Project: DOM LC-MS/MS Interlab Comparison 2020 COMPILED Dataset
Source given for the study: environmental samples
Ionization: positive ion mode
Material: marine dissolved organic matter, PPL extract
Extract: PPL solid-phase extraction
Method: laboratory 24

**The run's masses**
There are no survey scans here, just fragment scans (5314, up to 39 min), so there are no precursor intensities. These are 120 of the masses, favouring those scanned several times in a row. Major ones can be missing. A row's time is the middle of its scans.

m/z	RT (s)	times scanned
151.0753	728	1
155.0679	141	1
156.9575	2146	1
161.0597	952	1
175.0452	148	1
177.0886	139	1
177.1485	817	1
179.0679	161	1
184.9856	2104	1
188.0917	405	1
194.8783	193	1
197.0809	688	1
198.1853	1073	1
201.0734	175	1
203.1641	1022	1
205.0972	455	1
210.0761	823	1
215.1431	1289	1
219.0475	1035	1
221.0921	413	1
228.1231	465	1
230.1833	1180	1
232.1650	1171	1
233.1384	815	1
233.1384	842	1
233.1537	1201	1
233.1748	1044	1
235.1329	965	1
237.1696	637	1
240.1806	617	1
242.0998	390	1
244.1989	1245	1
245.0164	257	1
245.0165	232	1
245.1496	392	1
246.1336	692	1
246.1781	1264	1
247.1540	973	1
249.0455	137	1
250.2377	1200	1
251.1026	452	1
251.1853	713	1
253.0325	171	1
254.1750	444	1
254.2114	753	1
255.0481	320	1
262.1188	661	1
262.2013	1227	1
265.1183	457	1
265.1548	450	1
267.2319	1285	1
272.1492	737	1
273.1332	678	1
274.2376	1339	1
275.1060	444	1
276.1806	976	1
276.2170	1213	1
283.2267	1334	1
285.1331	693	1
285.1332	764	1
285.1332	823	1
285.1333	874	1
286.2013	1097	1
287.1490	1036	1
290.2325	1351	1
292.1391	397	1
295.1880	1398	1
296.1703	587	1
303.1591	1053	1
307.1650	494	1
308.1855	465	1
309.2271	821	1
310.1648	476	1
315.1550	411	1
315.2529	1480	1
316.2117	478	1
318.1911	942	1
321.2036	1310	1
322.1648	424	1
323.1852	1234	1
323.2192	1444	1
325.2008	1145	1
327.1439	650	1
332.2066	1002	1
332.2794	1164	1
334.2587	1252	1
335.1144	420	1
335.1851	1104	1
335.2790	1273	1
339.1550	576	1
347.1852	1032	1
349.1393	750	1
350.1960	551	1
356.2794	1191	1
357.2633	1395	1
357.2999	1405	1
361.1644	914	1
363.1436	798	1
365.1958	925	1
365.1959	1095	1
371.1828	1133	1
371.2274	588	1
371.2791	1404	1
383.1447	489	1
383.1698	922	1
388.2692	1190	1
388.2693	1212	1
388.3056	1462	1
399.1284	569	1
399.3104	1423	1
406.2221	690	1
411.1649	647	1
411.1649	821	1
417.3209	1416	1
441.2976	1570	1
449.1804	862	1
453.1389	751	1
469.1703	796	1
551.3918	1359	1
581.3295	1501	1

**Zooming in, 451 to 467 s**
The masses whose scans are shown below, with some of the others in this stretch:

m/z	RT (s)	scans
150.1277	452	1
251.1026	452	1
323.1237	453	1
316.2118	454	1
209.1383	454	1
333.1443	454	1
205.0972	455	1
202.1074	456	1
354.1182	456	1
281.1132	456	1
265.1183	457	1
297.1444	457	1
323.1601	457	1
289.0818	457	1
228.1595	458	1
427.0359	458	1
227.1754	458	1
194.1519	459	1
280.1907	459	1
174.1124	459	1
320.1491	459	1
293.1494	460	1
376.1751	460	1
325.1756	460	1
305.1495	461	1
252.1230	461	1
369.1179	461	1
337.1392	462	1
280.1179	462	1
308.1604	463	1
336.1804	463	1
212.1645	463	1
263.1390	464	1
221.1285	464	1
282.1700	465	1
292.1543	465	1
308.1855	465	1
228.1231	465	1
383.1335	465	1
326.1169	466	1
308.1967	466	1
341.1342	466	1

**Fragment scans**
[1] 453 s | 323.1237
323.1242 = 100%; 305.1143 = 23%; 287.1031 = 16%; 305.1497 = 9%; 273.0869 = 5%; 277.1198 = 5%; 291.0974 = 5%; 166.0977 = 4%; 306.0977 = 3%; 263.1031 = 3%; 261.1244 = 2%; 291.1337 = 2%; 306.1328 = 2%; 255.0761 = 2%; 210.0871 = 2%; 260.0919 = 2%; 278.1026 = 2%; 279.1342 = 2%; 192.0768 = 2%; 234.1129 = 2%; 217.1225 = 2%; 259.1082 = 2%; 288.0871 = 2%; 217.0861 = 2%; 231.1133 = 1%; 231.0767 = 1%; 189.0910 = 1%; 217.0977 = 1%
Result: Ion C15H19N2O6+, likely [M+H]+ of C15H18N2O6; structure open.
Fragment ions:
- m/z 323.1242 C15H19N2O6+ (precursor)
- m/z 306.0977 C15H16NO6+
- m/z 305.1143 C15H17N2O5+
- m/z 291.0974 C14H15N2O5+
- m/z 288.0871 C15H14NO5+
- m/z 287.1031 C15H15N2O4+
- m/z 279.1342 C14H19N2O4+
- m/z 278.1026 C14H16NO5+
- m/z 273.0869 C14H13N2O4+
- m/z 263.1031 C13H15N2O4+
- m/z 261.1244 C14H17N2O3+
- m/z 260.0919 C14H14NO4+
- m/z 259.1082 C14H15N2O3+
- m/z 255.0761 C14H11N2O3+
- m/z 234.1129 C13H16NO3+
- m/z 231.1133 C13H15N2O2+
- m/z 231.0767 C12H11N2O3+
- m/z 217.1225 C14H17O2+
- m/z 217.0977 C12H13N2O2+
- m/z 217.0861 C13H13O3+
- m/z 189.0910 C12H13O2+

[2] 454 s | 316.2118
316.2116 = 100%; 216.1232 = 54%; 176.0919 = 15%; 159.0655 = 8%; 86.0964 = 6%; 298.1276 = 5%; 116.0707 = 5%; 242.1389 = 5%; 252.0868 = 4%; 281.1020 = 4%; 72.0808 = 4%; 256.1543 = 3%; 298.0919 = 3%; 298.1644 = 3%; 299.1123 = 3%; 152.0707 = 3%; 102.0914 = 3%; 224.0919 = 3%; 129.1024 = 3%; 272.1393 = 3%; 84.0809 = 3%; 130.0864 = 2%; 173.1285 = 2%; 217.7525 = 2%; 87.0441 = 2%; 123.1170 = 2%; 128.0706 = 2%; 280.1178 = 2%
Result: Tentatively COC(=O)CCC(=O)OCCN1C(C)(C)CC(O)CC1(C)C (C16H29NO5, [M+H]+).
Fragment ions:
- m/z 316.2116 C16H30NO5+ (precursor)
- m/z 256.1543 C13H22NO4+
- m/z 242.1389 C12H20NO4+
- m/z 216.1232 C10H18NO4+
- m/z 176.0919 C7H14NO4+
- m/z 159.0655 C7H11O4+
- m/z 152.0707 C8H10NO2+
- m/z 130.0864 C6H12NO2+
- m/z 123.1170 C9H15+
- m/z 116.0707 C5H10NO2+
- m/z 102.0914 C5H12NO+
- m/z 87.0441 C4H7O2+
- m/z 86.0964 C5H12N+
- m/z 84.0809 C5H10N+
- m/z 72.0808 C4H10N+
Candidates for C16H29NO5 [M+H]+, with the chance of each:
- COC(=O)CCC(=O)OCCN1C(C)(C)CC(O)CC1(C)C, p=51%
- C=C(CC(=O)OC)OOCCN1C(C)(C)CC(O)CC1(C)C, p=13%
- not listed, p=36%

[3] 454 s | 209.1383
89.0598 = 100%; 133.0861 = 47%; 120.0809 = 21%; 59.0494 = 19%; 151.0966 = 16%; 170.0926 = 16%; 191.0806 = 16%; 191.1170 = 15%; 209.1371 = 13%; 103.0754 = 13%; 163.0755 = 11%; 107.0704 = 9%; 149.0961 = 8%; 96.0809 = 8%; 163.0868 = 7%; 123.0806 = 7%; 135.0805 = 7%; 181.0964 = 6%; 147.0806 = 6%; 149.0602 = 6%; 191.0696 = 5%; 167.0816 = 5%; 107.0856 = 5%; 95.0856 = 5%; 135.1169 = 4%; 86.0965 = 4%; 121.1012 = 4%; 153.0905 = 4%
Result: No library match. Candidate ion formulas, none certain: C9H21O5+ 0.86. Top candidate: [M+H]+ of C9H20O5. Assuming C9H21O5+: assigned product ions: 151.0966 C6H15O4+, 133.0861 C6H13O3+, 123.0806 C8H11O+, 107.0856 C8H11+, 107.0704 C4H11O3+, 103.0754 C5H11O2+, 95.0856 C7H11+, 89.0598 C4H9O2+, 59.0494 C3H7O+.

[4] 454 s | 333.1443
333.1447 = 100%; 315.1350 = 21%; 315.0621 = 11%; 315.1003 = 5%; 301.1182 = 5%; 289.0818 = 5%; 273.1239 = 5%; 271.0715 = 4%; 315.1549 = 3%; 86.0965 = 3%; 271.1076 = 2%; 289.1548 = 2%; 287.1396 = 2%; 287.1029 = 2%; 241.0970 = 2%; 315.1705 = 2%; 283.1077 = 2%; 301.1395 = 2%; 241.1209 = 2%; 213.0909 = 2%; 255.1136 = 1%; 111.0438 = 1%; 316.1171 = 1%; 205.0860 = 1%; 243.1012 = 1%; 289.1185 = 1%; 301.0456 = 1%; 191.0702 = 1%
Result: Ion C17H21N2O5+, likely [M+H]+ of C17H20N2O5; structure open.
Fragment ions:
- m/z 333.1447 C17H21N2O5+ (precursor)
- m/z 315.1350 C17H19N2O4+
- m/z 301.1182 C16H17N2O4+
- m/z 289.1548 C16H21N2O3+
- m/z 289.1185 C15H17N2O4+
- m/z 289.0818 C14H13N2O5+
- m/z 287.1396 C16H19N2O3+
- m/z 287.1029 C15H15N2O4+
- m/z 283.1077 C16H15N2O3+
- m/z 273.1239 C15H17N2O3+
- m/z 271.1076 C15H15N2O3+
- m/z 271.0715 C14H11N2O4+
- m/z 255.1136 C15H15N2O2+
- m/z 243.1012 C15H15O3+
- m/z 241.0970 C14H13N2O2+
- m/z 213.0909 C14H13O2+
- m/z 205.0860 C12H13O3+
- m/z 191.0702 C11H11O3+
- m/z 111.0438 C6H7O2+
- m/z 86.0965 C5H12N+

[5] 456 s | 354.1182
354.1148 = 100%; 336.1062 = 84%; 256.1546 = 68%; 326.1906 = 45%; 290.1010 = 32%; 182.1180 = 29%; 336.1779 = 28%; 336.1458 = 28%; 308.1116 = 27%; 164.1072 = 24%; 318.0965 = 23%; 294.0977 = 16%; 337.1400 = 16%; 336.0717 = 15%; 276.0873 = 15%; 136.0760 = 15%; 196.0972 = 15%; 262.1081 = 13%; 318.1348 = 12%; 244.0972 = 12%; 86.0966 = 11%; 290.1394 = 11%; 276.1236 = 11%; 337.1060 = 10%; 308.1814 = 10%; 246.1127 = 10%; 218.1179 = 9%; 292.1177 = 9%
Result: Ion formula probably C16H20NO8+.

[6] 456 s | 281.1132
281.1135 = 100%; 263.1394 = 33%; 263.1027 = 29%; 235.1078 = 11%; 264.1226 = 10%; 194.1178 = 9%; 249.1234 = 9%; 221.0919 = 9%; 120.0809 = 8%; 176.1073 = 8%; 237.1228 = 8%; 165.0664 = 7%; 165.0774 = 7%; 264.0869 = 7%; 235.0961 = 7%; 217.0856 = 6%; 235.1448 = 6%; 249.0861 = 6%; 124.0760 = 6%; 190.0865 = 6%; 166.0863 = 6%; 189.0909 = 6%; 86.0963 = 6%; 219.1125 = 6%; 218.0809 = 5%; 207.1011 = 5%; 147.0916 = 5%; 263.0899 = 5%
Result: Ion C13H17N2O5+, likely [M+H]+ of C13H16N2O5; structure open.
Fragment ions:
- m/z 281.1135 C13H17N2O5+ (precursor)
- m/z 264.0869 C13H14NO5+
- m/z 263.1027 C13H15N2O4+
- m/z 237.1228 C12H17N2O3+
- m/z 235.1078 C12H15N2O3+
- m/z 221.0919 C11H13N2O3+
- m/z 219.1125 C12H15N2O2+
- m/z 218.0809 C12H12NO3+
- m/z 207.1011 C12H15O3+
- m/z 194.1178 C11H16NO2+
- m/z 190.0865 C11H12NO2+
- m/z 189.0909 C12H13O2+
- m/z 176.1073 C11H14NO+
- m/z 166.0863 C9H12NO2+
- m/z 165.0664 C8H9N2O2+
- m/z 147.0916 C9H11N2+
- m/z 124.0760 C7H10NO+
- m/z 120.0809 C8H10N+
- m/z 86.0963 C5H12N+

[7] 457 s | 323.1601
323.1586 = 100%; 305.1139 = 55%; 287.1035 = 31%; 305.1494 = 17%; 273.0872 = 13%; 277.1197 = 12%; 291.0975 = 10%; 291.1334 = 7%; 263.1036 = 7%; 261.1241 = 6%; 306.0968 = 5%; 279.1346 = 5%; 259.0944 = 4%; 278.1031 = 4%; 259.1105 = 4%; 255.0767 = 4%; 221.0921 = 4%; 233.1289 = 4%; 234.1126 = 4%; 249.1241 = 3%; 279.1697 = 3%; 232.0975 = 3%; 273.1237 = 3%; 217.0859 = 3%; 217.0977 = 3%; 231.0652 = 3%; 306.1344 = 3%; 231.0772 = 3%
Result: Ion formula probably C16H23N2O5+. This spectrum alone may not be enough to confirm it.

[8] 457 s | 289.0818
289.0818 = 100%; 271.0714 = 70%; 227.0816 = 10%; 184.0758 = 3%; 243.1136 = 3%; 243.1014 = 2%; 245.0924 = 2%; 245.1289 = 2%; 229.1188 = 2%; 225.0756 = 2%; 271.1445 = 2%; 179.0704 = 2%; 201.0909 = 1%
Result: Ion formula probably C14H13N2O5+.
Fragment ions:
- m/z 289.0818 C14H13N2O5+ (precursor)
- m/z 271.0714 C14H11N2O4+
- m/z 227.0816 C13H11N2O2+
- m/z 184.0758 C12H10NO+

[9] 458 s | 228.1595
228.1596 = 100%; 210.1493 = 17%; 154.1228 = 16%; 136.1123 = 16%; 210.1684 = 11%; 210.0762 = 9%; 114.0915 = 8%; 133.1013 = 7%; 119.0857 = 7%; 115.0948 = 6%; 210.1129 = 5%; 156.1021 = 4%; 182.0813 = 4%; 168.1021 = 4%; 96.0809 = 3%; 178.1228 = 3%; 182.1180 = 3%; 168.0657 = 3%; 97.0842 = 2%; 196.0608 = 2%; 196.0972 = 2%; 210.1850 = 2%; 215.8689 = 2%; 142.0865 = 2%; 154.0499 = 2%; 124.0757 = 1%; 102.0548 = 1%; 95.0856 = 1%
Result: Ion C12H22NO3+, likely [M+H]+ of C12H21NO3; structure open.
Fragment ions:
- m/z 228.1596 C12H22NO3+ (precursor)
- m/z 210.1493 C12H20NO2+
- m/z 182.1180 C10H16NO2+
- m/z 178.1228 C11H16NO+
- m/z 168.1021 C9H14NO2+
- m/z 156.1021 C8H14NO2+
- m/z 154.1228 C9H16NO+
- m/z 142.0865 C7H12NO2+
- m/z 136.1123 C9H14N+
- m/z 133.1013 C10H13+
- m/z 124.0757 C7H10NO+
- m/z 119.0857 C9H11+
- m/z 114.0915 C6H12NO+
- m/z 102.0548 C4H8NO2+
- m/z 96.0809 C6H10N+
- m/z 95.0856 C7H11+

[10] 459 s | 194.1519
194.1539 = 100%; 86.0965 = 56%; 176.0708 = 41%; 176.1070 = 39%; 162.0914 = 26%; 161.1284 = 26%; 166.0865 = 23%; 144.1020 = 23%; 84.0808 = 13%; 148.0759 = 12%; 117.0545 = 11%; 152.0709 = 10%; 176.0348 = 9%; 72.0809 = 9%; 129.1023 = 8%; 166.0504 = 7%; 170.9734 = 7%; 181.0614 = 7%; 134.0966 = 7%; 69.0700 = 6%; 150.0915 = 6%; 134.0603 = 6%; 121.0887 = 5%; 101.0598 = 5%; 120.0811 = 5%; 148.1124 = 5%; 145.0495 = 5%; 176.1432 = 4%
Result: Ion C12H20NO+, likely [M+H]+ of C12H19NO; structure open.

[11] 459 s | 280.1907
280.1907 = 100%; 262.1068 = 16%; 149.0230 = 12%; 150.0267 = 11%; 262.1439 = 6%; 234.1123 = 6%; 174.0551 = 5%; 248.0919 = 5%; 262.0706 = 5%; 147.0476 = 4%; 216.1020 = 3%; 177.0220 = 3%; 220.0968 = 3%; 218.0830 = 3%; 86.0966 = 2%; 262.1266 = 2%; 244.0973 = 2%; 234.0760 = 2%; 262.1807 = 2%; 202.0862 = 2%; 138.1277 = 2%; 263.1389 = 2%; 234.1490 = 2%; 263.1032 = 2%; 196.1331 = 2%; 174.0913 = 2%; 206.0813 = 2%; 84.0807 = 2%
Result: Ion formula probably C16H26NO3+. This spectrum alone may not be enough to confirm it.

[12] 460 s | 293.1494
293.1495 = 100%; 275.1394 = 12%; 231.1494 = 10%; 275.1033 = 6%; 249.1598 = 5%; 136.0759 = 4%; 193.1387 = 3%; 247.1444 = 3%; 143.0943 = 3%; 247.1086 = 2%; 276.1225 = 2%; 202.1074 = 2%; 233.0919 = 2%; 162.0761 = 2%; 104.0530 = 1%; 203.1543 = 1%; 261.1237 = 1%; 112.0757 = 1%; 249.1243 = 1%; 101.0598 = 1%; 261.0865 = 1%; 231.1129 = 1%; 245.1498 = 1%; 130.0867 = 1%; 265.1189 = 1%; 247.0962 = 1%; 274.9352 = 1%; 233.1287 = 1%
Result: Ion C15H21N2O4+, likely [M+H]+ of C15H20N2O4; structure open.
Fragment ions:
- m/z 293.1495 C15H21N2O4+ (precursor)
- m/z 276.1225 C15H18NO4+
- m/z 275.1394 C15H19N2O3+
- m/z 265.1189 C13H17N2O4+
- m/z 261.1237 C14H17N2O3+
- m/z 249.1598 C14H21N2O2+
- m/z 249.1243 C13H17N2O3+
- m/z 247.1444 C14H19N2O2+
- m/z 247.1086 C13H15N2O3+
- m/z 247.0962 C14H15O4+
- m/z 233.1287 C13H17N2O2+
- m/z 233.0919 C12H13N2O3+
- m/z 231.1494 C14H19N2O+
- m/z 231.1129 C13H15N2O2+
- m/z 203.1543 C13H19N2+
- m/z 202.1074 C9H16NO4+
- m/z 162.0761 C6H12NO4+
- m/z 136.0759 C8H10NO+
- m/z 130.0867 C6H12NO2+
- m/z 112.0757 C6H10NO+
- m/z 101.0598 C5H9O2+

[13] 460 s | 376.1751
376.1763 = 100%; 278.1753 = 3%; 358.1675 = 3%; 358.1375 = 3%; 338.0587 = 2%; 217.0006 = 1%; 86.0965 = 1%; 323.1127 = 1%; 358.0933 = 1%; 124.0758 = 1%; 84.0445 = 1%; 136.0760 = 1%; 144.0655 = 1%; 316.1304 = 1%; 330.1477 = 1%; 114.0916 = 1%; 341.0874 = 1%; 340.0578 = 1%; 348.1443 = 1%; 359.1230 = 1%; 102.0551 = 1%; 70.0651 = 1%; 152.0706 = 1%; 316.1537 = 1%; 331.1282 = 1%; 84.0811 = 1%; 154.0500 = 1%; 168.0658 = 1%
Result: Ion formula probably C20H26NO6+.
Fragment ions:
- m/z 376.1763 C20H26NO6+ (precursor)
- m/z 348.1443 C18H22NO6+
- m/z 316.1537 C18H22NO4+
- m/z 316.1304 C18H20O5+•
- m/z 278.1753 C16H24NO3+
- m/z 168.0658 C8H10NO3+
- m/z 154.0500 C7H8NO3+
- m/z 152.0706 C8H10NO2+
- m/z 144.0655 C6H10NO3+
- m/z 136.0760 C8H10NO+
- m/z 124.0758 C7H10NO+
- m/z 114.0916 C6H12NO+
- m/z 102.0551 C4H8NO2+
- m/z 86.0965 C5H12N+
- m/z 84.0811 C5H10N+
- m/z 84.0445 C4H6NO+
- m/z 70.0651 C4H8N+

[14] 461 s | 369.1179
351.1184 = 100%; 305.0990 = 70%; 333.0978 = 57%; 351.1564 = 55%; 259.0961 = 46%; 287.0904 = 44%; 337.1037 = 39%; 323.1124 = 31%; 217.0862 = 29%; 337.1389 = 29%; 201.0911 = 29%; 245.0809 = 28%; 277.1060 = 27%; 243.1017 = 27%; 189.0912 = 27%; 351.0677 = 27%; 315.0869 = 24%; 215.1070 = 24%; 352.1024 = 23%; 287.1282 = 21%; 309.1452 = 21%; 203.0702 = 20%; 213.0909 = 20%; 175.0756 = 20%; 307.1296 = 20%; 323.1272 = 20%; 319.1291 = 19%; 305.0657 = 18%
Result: Composition C17H21O9+; not identified further.
Fragment ions:
- m/z 333.0978 C17H17O7+
- m/z 323.1124 C16H19O7+
- m/z 315.0869 C17H15O6+
- m/z 305.0657 C15H13O7+
- m/z 259.0961 C15H15O4+
- m/z 245.0809 C14H13O4+
- m/z 243.1017 C15H15O3+
- m/z 217.0862 C13H13O3+
- m/z 215.1070 C14H15O2+
- m/z 213.0909 C14H13O2+
- m/z 203.0702 C12H11O3+
- m/z 201.0911 C13H13O2+
- m/z 189.0912 C12H13O2+
- m/z 175.0756 C11H11O2+

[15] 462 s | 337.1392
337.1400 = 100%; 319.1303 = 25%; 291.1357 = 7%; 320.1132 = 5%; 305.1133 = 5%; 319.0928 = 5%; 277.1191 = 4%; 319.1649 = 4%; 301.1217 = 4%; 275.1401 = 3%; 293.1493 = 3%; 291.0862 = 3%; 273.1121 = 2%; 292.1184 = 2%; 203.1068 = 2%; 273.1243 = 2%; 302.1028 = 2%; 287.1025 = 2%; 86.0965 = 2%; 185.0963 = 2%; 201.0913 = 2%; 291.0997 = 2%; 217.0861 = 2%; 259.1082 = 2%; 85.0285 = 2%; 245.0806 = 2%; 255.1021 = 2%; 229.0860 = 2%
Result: Composition C16H21N2O6+; not identified further.

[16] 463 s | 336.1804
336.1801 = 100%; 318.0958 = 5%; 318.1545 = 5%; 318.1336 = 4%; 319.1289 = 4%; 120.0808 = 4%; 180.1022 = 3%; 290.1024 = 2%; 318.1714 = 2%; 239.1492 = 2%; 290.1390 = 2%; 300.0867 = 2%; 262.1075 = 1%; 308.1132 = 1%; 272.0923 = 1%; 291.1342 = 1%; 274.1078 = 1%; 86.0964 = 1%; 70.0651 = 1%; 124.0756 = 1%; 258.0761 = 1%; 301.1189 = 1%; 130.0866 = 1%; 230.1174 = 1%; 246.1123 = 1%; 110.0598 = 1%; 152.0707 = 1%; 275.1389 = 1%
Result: Ion formula probably C18H26NO5+.

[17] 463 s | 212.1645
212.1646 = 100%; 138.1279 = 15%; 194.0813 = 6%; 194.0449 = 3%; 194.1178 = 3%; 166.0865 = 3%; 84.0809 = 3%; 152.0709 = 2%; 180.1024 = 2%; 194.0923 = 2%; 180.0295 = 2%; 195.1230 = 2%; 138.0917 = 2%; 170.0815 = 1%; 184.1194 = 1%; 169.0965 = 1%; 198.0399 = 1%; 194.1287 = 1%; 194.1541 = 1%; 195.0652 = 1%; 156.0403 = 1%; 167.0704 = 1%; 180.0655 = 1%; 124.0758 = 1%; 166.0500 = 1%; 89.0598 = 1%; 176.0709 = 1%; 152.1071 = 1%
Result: Ion C12H22NO2+, likely [M+H]+ of C12H21NO2; structure open.

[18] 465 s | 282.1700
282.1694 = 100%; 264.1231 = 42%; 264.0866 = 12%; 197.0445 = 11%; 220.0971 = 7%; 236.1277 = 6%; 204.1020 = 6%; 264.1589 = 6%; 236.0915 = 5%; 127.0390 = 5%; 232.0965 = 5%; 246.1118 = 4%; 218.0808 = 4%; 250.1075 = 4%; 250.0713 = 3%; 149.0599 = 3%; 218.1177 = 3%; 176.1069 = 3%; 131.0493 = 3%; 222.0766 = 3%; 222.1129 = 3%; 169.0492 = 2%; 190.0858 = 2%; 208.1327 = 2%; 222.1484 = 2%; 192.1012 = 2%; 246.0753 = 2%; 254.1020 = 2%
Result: Ion C15H24NO4+, likely [M+H]+ of C15H23NO4; structure open.

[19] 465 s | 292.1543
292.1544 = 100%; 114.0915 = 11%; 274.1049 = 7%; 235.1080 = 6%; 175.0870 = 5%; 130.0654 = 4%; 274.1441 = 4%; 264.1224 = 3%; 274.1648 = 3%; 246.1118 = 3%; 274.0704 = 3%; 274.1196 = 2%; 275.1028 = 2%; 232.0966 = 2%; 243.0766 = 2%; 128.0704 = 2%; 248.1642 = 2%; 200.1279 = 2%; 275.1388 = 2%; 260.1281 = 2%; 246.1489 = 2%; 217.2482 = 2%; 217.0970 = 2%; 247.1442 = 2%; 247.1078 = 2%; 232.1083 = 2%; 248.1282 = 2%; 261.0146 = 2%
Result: Ion formula probably C16H22NO4+.
Fragment ions:
- m/z 292.1544 C16H22NO4+ (precursor)
- m/z 274.1441 C16H20NO3+
- m/z 274.1196 C16H18O4+•
- m/z 264.1224 C14H18NO4+
- m/z 260.1281 C15H18NO3+
- m/z 248.1642 C15H22NO2+
- m/z 248.1282 C14H18NO3+
- m/z 246.1489 C15H20NO2+
- m/z 246.1118 C14H16NO3+
- m/z 232.0966 C13H14NO3+
- m/z 200.1279 C10H18NO3+
- m/z 130.0654 C9H8N+
- m/z 128.0704 C6H10NO2+
- m/z 114.0915 C6H12NO+

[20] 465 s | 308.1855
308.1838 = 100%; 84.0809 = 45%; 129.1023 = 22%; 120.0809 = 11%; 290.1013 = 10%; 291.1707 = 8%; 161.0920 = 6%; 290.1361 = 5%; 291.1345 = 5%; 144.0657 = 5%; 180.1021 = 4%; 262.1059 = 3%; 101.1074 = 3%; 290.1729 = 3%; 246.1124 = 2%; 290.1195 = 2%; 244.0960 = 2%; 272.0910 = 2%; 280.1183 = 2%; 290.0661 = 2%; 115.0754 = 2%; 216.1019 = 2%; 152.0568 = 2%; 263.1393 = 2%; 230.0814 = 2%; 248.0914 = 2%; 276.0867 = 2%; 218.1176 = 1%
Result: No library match. Formula: undetermined. By mass alone: 144.0657 C6H10NO3+, 129.1023 C6H13N2O+, 120.0809 C8H10N+, 101.1074 C5H13N2+, 84.0809 C5H10N+.

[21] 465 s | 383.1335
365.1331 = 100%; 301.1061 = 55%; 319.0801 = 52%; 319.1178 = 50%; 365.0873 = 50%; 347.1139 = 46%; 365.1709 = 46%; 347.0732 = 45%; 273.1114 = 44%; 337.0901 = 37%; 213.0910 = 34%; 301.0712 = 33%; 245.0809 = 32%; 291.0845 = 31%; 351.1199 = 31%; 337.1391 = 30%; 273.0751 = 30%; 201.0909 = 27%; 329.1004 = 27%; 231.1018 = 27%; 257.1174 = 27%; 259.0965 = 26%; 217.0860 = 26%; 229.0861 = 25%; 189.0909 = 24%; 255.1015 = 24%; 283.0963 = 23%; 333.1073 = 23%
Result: Ion C18H23O9+, likely [M+H]+ of C18H22O9; structure open.

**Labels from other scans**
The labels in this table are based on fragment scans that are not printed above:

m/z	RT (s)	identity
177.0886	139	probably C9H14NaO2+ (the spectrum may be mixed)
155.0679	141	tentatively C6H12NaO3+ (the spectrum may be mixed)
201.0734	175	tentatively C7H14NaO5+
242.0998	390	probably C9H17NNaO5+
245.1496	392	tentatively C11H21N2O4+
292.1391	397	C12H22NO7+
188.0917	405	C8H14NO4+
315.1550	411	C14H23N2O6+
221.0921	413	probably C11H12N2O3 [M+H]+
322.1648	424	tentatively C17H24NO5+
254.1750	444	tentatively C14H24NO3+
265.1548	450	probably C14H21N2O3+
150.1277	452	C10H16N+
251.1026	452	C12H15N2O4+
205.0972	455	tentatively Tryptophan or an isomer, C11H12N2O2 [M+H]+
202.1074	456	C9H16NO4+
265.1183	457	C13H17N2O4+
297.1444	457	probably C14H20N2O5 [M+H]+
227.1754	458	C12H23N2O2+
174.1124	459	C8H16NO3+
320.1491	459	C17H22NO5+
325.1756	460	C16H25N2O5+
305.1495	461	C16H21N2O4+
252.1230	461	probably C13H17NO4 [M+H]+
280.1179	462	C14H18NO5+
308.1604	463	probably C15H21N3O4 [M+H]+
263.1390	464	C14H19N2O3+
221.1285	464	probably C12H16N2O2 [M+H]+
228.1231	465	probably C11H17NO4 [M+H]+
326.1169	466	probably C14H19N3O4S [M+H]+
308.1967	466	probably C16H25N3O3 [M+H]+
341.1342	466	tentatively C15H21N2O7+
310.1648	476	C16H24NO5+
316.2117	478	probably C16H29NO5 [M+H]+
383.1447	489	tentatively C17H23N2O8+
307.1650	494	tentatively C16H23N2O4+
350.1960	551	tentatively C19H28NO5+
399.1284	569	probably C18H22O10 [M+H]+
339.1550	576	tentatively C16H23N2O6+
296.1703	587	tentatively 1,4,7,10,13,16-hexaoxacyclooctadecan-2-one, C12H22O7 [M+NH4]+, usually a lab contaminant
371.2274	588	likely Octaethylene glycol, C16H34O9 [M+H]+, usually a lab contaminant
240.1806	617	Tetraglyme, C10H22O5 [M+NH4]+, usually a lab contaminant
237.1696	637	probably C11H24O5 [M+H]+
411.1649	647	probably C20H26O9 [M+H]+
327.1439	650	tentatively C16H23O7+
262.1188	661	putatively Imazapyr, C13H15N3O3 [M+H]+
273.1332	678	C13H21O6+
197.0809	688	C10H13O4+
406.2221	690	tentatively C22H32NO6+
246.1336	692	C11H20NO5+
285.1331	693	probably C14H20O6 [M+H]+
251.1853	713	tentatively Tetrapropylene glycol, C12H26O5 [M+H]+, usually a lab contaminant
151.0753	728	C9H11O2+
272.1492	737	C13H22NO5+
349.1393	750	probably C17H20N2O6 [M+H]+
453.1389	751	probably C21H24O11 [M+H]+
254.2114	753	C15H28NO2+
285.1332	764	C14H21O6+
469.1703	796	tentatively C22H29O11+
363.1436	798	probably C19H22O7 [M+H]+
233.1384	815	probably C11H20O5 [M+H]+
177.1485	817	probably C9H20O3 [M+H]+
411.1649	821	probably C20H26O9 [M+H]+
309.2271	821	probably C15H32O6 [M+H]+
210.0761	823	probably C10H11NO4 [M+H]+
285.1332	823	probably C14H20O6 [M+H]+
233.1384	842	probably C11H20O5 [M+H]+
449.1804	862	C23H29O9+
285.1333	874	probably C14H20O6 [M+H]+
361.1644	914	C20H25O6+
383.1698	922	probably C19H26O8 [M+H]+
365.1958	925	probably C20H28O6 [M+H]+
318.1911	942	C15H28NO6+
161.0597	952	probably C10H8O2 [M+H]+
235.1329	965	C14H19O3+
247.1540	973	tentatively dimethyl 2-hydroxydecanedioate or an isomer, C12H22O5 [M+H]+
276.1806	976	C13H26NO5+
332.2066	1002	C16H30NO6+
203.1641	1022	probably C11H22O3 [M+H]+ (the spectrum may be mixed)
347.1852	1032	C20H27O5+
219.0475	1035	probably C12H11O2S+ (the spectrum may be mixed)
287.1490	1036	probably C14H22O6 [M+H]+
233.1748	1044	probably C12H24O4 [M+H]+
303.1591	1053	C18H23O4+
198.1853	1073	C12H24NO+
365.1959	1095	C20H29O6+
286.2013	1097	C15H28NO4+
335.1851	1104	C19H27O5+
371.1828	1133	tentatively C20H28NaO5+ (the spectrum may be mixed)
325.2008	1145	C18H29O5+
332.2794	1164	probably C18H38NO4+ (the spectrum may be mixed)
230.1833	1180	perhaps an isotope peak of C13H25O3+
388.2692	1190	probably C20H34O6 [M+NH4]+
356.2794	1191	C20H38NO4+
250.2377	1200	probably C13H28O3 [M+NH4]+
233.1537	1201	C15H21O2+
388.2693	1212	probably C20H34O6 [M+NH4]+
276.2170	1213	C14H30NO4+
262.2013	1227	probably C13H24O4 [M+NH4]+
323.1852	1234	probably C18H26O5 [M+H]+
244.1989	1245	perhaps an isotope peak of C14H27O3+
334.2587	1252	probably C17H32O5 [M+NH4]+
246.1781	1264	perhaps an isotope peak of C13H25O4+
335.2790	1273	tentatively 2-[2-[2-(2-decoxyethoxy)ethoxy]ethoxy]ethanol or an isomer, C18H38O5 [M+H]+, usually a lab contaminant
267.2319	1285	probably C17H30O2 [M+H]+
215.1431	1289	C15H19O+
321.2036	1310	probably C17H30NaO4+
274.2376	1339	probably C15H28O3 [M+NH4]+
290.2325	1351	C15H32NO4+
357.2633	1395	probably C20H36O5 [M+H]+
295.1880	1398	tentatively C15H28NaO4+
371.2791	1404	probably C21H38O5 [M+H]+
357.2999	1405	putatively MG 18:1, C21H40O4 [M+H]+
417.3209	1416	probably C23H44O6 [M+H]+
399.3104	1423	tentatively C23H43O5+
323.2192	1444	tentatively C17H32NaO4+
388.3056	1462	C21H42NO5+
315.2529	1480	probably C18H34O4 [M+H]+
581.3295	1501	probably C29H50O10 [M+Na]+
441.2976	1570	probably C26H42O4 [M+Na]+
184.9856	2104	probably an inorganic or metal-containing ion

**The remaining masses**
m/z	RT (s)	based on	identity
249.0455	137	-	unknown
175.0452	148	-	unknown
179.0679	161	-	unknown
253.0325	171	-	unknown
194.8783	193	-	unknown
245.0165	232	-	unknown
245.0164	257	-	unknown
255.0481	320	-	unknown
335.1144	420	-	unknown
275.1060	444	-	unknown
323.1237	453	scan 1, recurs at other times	probably C15H18N2O6 [M+H]+ (perhaps background, or a peak's tail)
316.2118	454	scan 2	tentatively COC(=O)CCC(=O)OCCN1C(C)(C)CC(O)CC1(C)C, C16H29NO5 [M+H]+, usually a lab contaminant
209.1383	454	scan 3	unknown
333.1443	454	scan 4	probably C17H20N2O5 [M+H]+
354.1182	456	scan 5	tentatively C16H20NO8+
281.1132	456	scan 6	probably C13H16N2O5 [M+H]+
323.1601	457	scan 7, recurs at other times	tentatively C16H23N2O5+ (perhaps background, or a peak's tail)
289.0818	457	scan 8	tentatively C14H13N2O5+
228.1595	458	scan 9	probably C12H21NO3 [M+H]+
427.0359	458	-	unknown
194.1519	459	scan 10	probably C12H19NO [M+H]+
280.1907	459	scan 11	tentatively C16H26NO3+
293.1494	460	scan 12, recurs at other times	probably C15H20N2O4 [M+H]+ (perhaps background, or a peak's tail)
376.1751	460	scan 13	tentatively C20H26NO6+
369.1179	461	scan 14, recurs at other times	C17H21O9+ (perhaps background, or a peak's tail)
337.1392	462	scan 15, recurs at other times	probably C16H21N2O6+ (perhaps background, or a peak's tail)
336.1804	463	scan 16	tentatively C18H26NO5+
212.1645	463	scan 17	probably C12H21NO2 [M+H]+
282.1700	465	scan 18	probably C15H23NO4 [M+H]+
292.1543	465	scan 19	tentatively C16H22NO4+
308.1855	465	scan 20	unknown
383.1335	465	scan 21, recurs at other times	probably C18H22O9 [M+H]+ (perhaps background, or a peak's tail)
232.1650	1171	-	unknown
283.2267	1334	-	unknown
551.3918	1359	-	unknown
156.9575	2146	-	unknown